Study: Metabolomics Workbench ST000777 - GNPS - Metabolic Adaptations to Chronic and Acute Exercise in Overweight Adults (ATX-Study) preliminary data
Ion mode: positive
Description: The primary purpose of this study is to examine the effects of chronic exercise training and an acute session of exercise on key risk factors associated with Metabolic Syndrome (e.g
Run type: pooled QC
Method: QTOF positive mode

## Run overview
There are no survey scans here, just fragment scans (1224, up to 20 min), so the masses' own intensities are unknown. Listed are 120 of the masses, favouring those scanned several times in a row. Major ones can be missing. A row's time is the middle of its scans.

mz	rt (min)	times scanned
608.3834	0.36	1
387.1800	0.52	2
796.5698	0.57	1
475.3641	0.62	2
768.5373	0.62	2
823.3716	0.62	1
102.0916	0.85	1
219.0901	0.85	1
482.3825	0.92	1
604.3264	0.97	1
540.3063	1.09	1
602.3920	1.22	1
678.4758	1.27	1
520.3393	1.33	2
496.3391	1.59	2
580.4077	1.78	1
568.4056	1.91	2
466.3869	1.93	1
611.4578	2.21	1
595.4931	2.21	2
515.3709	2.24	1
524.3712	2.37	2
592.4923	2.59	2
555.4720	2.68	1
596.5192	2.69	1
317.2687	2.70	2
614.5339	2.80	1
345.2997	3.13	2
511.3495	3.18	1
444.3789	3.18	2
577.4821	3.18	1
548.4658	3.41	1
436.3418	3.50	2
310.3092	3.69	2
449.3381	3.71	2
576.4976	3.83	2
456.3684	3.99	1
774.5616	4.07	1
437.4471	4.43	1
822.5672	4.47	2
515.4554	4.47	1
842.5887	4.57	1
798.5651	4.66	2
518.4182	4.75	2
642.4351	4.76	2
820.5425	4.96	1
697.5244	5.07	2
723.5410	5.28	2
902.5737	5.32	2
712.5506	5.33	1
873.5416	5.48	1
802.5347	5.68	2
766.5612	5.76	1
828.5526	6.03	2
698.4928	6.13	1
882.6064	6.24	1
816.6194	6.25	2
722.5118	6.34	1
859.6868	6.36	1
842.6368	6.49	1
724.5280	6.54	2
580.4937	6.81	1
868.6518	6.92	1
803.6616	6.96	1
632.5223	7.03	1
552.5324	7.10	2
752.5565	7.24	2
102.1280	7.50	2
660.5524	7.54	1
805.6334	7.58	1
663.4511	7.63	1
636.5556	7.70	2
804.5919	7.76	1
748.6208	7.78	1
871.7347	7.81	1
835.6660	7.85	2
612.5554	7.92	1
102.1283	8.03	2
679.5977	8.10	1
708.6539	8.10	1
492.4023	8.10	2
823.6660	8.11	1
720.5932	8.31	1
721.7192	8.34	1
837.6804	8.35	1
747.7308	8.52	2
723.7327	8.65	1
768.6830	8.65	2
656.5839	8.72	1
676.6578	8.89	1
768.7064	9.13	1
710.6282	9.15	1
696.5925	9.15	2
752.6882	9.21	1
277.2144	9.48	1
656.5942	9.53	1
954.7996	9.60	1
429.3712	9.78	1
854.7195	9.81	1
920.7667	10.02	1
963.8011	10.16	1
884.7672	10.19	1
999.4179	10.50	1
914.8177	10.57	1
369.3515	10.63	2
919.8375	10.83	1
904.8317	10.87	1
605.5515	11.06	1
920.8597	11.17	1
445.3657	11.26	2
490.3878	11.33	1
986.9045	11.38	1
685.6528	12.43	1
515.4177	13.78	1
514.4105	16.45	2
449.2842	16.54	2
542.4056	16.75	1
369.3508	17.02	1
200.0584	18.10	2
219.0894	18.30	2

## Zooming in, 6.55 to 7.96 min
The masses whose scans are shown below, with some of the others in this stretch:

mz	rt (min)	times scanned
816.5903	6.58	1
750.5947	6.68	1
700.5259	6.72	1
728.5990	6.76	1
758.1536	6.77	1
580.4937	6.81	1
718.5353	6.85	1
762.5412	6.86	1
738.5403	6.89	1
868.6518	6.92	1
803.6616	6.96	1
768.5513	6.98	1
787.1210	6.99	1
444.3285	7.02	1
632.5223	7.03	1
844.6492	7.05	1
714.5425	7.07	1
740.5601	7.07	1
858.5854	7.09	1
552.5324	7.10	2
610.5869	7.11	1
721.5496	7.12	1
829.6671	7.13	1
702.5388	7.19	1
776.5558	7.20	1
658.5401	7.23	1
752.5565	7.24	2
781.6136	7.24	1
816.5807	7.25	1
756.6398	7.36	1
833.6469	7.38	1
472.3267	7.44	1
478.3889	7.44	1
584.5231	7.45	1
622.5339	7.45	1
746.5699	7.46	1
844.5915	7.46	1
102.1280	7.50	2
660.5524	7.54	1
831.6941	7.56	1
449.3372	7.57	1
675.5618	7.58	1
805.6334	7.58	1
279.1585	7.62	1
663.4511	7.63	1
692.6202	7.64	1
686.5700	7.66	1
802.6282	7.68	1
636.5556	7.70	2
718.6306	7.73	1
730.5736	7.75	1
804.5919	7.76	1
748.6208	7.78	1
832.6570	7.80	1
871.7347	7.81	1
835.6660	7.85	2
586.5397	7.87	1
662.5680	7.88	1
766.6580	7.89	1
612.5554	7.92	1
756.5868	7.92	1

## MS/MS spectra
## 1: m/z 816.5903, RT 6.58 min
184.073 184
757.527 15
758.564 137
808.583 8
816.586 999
Likely the lipid PC O-40:8 (C48H82NO7P, [M+H]+).
Fragment ions:
184.073 C5H15NO4P+
758.564 C46H79O6P+•
816.586 precursor

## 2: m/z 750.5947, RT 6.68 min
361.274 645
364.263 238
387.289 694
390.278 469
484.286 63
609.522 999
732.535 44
A weak lead: PE O-36:0;O, C41H84NO8P, [M+H]+.
Fragment ions:
361.274 C23H37O3+
387.289 C25H39O3+
609.522 C34H74O6P+

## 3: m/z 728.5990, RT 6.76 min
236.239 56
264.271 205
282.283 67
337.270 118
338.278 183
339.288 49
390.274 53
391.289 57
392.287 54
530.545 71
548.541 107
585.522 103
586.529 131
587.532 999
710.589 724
Ion formula probably C42H82NO8+.

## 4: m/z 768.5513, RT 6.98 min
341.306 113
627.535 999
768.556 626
The ion is C43H79NO8P+. Likely class: Glycerophospholipids.
Fragment ions:
341.306 C21H41O3+
627.535 C41H71O4+
768.556 precursor

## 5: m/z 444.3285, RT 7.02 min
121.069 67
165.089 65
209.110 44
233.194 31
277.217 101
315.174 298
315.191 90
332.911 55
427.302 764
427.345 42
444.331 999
Ion formula probably C24H46NO6+. This scan alone may not settle the call.

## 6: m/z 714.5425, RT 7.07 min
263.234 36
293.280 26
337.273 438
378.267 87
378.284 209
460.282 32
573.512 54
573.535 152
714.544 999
The ion is C40H77NO7P+. Likely class: Glycerophospholipids.
Fragment ions:
337.273 C21H37O3+
460.282 C23H43NO6P+
573.535 C35H74O3P+
714.544 precursor

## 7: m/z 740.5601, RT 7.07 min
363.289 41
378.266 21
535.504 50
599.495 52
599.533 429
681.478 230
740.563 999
Ion formula probably C42H79NO7P+. Likely class: Glycerophospholipids.
Fragment ions:
363.289 C23H39O3+
378.266 C22H36NO4+
740.563 precursor

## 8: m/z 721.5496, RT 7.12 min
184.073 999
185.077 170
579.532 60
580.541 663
C38H78N2O8P+; most likely C38H77N2O8P as [M+H]+. No structure assigned. Likely class: Glycerophospholipids.
Fragment ions:
184.073 C5H15NO4P+
579.532 C37H71O4+

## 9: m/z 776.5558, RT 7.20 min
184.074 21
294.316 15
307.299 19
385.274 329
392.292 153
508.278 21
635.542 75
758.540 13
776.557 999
The ion is C45H79NO7P+. Likely class: Glycerophospholipids.
Fragment ions:
184.074 C5H15NO4P+
294.316 C20H40N+
307.299 C21H39O+
385.274 C25H37O3+
392.292 C20H43NO4P+
635.542 C43H71O3+
776.557 precursor

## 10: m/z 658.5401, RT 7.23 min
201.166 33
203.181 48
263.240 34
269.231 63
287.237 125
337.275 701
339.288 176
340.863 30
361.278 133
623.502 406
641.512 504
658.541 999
C41H68O5, [M+NH4]+: DG 18:2_20:4 or an isomer (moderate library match). Double-bond positions are not determined.
Fragment ions:
203.181 C15H23+
287.237 C20H31O+
337.275 C21H37O3+
339.288 C21H39O3+
361.278 C26H35N+•
623.502 C41H67O4+ loss of H2O + NH3
641.512 C41H69O5+ loss of NH3
658.541 precursor

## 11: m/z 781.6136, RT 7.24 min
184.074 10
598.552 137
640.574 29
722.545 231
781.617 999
C43H87N2NaO6P+; most likely C43H87N2O6P as [M+Na]+. No structure assigned. Likely class: Sphingolipids.
Fragment ions:
640.574 C37H80NNaO3P+
722.545 C40H78NNaO6P+ loss of C3H9N
781.617 precursor

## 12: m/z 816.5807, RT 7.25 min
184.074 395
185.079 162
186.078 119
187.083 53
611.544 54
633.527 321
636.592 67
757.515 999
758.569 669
C46H84NNaO7P+; most likely C46H84NO7P as [M+Na]+. No structure assigned.
Fragment ions:
633.527 C43H69O3+
757.515 C43H75NaO7P+ loss of C3H9N

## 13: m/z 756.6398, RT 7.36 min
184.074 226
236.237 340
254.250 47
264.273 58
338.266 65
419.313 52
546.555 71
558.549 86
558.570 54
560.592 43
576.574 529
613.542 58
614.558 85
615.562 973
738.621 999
C44H86NO8+; most likely C44H85NO8 as [M+H]+. No structure assigned. Likely class: Sphingolipids.
Fragment ions:
236.237 C16H30N+
558.549 C34H72NO4+
576.574 C38H74NO2+
613.542 C37H73O6+
738.621 C44H84NO7+ loss of H2O

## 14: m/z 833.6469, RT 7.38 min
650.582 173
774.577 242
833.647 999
Lipid SM 42:3;O2 (C47H91N2O6P, [M+Na]+); chains and positions are not fixed.
Fragment ions:
774.577 C44H82NNaO6P+ loss of C3H9N
833.647 precursor

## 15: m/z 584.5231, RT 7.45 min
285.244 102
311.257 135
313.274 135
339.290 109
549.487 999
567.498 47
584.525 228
C35H70NO5+; most likely C35H66O5 as [M+NH4]+. No structure assigned. Likely class: Glycerolipids.
Fragment ions:
285.244 C17H33O3+
311.257 C19H35O3+
313.274 C19H37O3+
339.290 C21H39O3+
549.487 C35H65O4+ loss of H2O + NH3
567.498 C35H67O5+ loss of NH3
584.525 precursor

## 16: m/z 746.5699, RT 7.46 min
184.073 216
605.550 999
The ion is C41H81NO8P+. Likely class: Glycerophospholipids.
Fragment ions:
184.073 C5H15NO4P+
605.550 C39H73O4+

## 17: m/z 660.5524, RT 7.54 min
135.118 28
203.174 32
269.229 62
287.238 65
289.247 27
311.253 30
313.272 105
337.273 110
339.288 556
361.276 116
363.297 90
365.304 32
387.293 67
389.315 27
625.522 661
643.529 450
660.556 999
Level 3: DG 38:5 | C41H70O5 | [M+NH4]+. Only the total of carbons and double bonds is known.
Fragment ions:
135.118 C10H15+
287.238 C20H31O+
313.272 C19H37O3+
337.273 C21H37O3+
339.288 C21H39O3+
361.276 C23H37O3+
365.304 C23H41O3+
625.522 C41H69O4+ loss of H2O + NH3
643.529 C41H71O5+ loss of NH3
660.556 precursor

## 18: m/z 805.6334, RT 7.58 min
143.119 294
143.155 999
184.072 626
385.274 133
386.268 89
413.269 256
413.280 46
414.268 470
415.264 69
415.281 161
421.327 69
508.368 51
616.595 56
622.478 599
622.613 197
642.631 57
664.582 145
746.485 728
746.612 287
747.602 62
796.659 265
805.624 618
Low-mass fragments fit 143.155 C8H19N2+, 143.119 C7H15N2O+. Formula: undetermined. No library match.

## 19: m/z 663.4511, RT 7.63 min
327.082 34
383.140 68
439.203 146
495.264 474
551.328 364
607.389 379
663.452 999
[M+H]+ of Tris(2,4-di-tert-butylphenyl)phosphate (C42H63O4P); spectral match. CC(C)(C)c1ccc(OP(=O)(Oc2ccc(C(C)(C)C)cc2C(C)(C)C)Oc2ccc(C(C)(C)C)cc2C(C)(C)C)c(C(C)(C)C)c1. Belongs to Organic acids and derivatives / Organic phosphoric acids and derivatives.
Fragment ions:
383.140 C22H24O4P+
439.203 C26H32O4P+
495.264 C30H40O4P+
551.328 C34H48O4P+
607.389 C38H56O4P+ loss of C4H8
663.452 precursor

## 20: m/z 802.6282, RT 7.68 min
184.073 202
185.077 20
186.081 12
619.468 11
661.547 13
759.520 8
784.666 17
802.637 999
Lipid: PC 37:1 (C45H88NO8P, [M+H]+).
Fragment ions:
184.073 C5H15NO4P+
619.468 C34H68O7P+
802.637 precursor

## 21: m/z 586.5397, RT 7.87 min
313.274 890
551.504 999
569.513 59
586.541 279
[M+NH4]+ of DG 16:0_16:0, C35H68O5 (rule-based lipid annotation).
Fragment ions:
313.274 C19H37O3+
551.504 C35H67O4+ loss of H2O + NH3
569.513 C35H69O5+ loss of NH3
586.541 precursor

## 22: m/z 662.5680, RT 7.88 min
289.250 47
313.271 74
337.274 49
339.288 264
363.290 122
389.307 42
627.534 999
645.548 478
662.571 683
Level 3: DG 38:4 | C41H72O5 | [M+NH4]+.
Fragment ions:
337.274 C21H37O3+
339.288 C21H39O3+
363.290 C23H39O3+
389.307 C25H41O3+
627.534 C41H71O4+ loss of H2O + NH3
645.548 C41H73O5+ loss of NH3
662.571 precursor

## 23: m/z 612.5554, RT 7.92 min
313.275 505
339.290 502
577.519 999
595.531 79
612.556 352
The fragments point to diacylglycerol: DG 16:0_18:1, C37H70O5, [M+NH4]+.
Fragment ions:
313.275 C19H37O3+
339.290 C21H39O3+
577.519 C37H69O4+ loss of H2O + NH3
595.531 C37H71O5+ loss of NH3
612.556 precursor

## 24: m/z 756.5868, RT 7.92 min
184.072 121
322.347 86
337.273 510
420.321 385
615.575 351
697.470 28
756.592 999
The ion is C43H83NO7P+. Likely class: Glycerophospholipids.
Fragment ions:
322.347 C22H44N+
337.273 C21H37O3+
615.575 C41H75O3+
756.592 precursor

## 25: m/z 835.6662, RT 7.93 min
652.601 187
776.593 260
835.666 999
Lipid SM 42:2;O2 (C47H93N2O6P, [M+Na]+); chains and positions are not fixed.
Fragment ions:
776.593 C44H84NNaO6P+ loss of C3H9N
835.666 precursor

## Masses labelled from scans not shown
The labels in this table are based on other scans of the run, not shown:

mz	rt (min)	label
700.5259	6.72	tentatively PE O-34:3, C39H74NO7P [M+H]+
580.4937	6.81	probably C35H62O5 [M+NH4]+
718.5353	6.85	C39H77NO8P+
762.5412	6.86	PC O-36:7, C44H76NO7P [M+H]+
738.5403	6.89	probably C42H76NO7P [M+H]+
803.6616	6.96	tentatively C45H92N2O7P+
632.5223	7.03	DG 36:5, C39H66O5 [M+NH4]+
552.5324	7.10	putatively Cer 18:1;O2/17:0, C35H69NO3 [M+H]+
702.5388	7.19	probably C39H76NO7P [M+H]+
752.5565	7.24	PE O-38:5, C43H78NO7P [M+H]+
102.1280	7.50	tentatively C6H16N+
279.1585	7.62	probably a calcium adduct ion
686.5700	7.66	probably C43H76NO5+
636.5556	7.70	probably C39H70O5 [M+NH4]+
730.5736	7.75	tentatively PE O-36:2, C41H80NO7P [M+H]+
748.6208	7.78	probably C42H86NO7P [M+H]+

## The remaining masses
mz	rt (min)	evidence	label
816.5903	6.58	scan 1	likely PC O-40:8, C48H82NO7P [M+H]+
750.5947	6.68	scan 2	tentatively PE O-36:0;O, C41H84NO8P [M+H]+
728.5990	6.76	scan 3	tentatively C42H82NO8+
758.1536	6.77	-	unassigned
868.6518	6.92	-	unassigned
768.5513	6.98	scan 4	C43H79NO8P+
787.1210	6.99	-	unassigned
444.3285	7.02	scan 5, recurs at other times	tentatively C24H46NO6+ (perhaps background, or a peak's tail)
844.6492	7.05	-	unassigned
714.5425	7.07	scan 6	C40H77NO7P+
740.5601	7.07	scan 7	tentatively C42H79NO7P+
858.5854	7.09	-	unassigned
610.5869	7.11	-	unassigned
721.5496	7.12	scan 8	probably C38H77N2O8P [M+H]+
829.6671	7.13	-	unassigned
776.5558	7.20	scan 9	C45H79NO7P+
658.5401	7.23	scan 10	tentatively DG 18:2_20:4 or an isomer, C41H68O5 [M+NH4]+
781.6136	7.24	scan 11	probably C43H87N2O6P [M+Na]+
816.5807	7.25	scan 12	probably C46H84NO7P [M+Na]+
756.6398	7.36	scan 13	probably C44H85NO8 [M+H]+
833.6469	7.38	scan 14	SM 42:3;O2, C47H91N2O6P [M+Na]+
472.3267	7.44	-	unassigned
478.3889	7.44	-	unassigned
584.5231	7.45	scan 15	probably C35H66O5 [M+NH4]+
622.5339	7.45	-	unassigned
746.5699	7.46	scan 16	C41H81NO8P+
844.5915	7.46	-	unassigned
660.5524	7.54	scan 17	DG 38:5, C41H70O5 [M+NH4]+
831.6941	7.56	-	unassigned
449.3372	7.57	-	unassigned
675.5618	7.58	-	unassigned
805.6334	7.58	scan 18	unassigned
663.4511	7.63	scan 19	putatively Tris(2,4-di-tert-butylphenyl)phosphate, C42H63O4P [M+H]+, usually a lab contaminant
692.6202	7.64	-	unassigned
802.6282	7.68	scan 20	PC 37:1, C45H88NO8P [M+H]+
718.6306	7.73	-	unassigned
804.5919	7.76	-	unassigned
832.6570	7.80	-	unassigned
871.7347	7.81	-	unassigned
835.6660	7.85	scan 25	SM 42:2;O2, C47H93N2O6P [M+Na]+
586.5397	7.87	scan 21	DG 16:0_16:0, C35H68O5 [M+NH4]+
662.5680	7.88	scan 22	DG 38:4, C41H72O5 [M+NH4]+
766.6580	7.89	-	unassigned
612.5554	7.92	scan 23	DG 16:0_18:1, C37H70O5 [M+NH4]+
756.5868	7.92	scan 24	C43H83NO7P+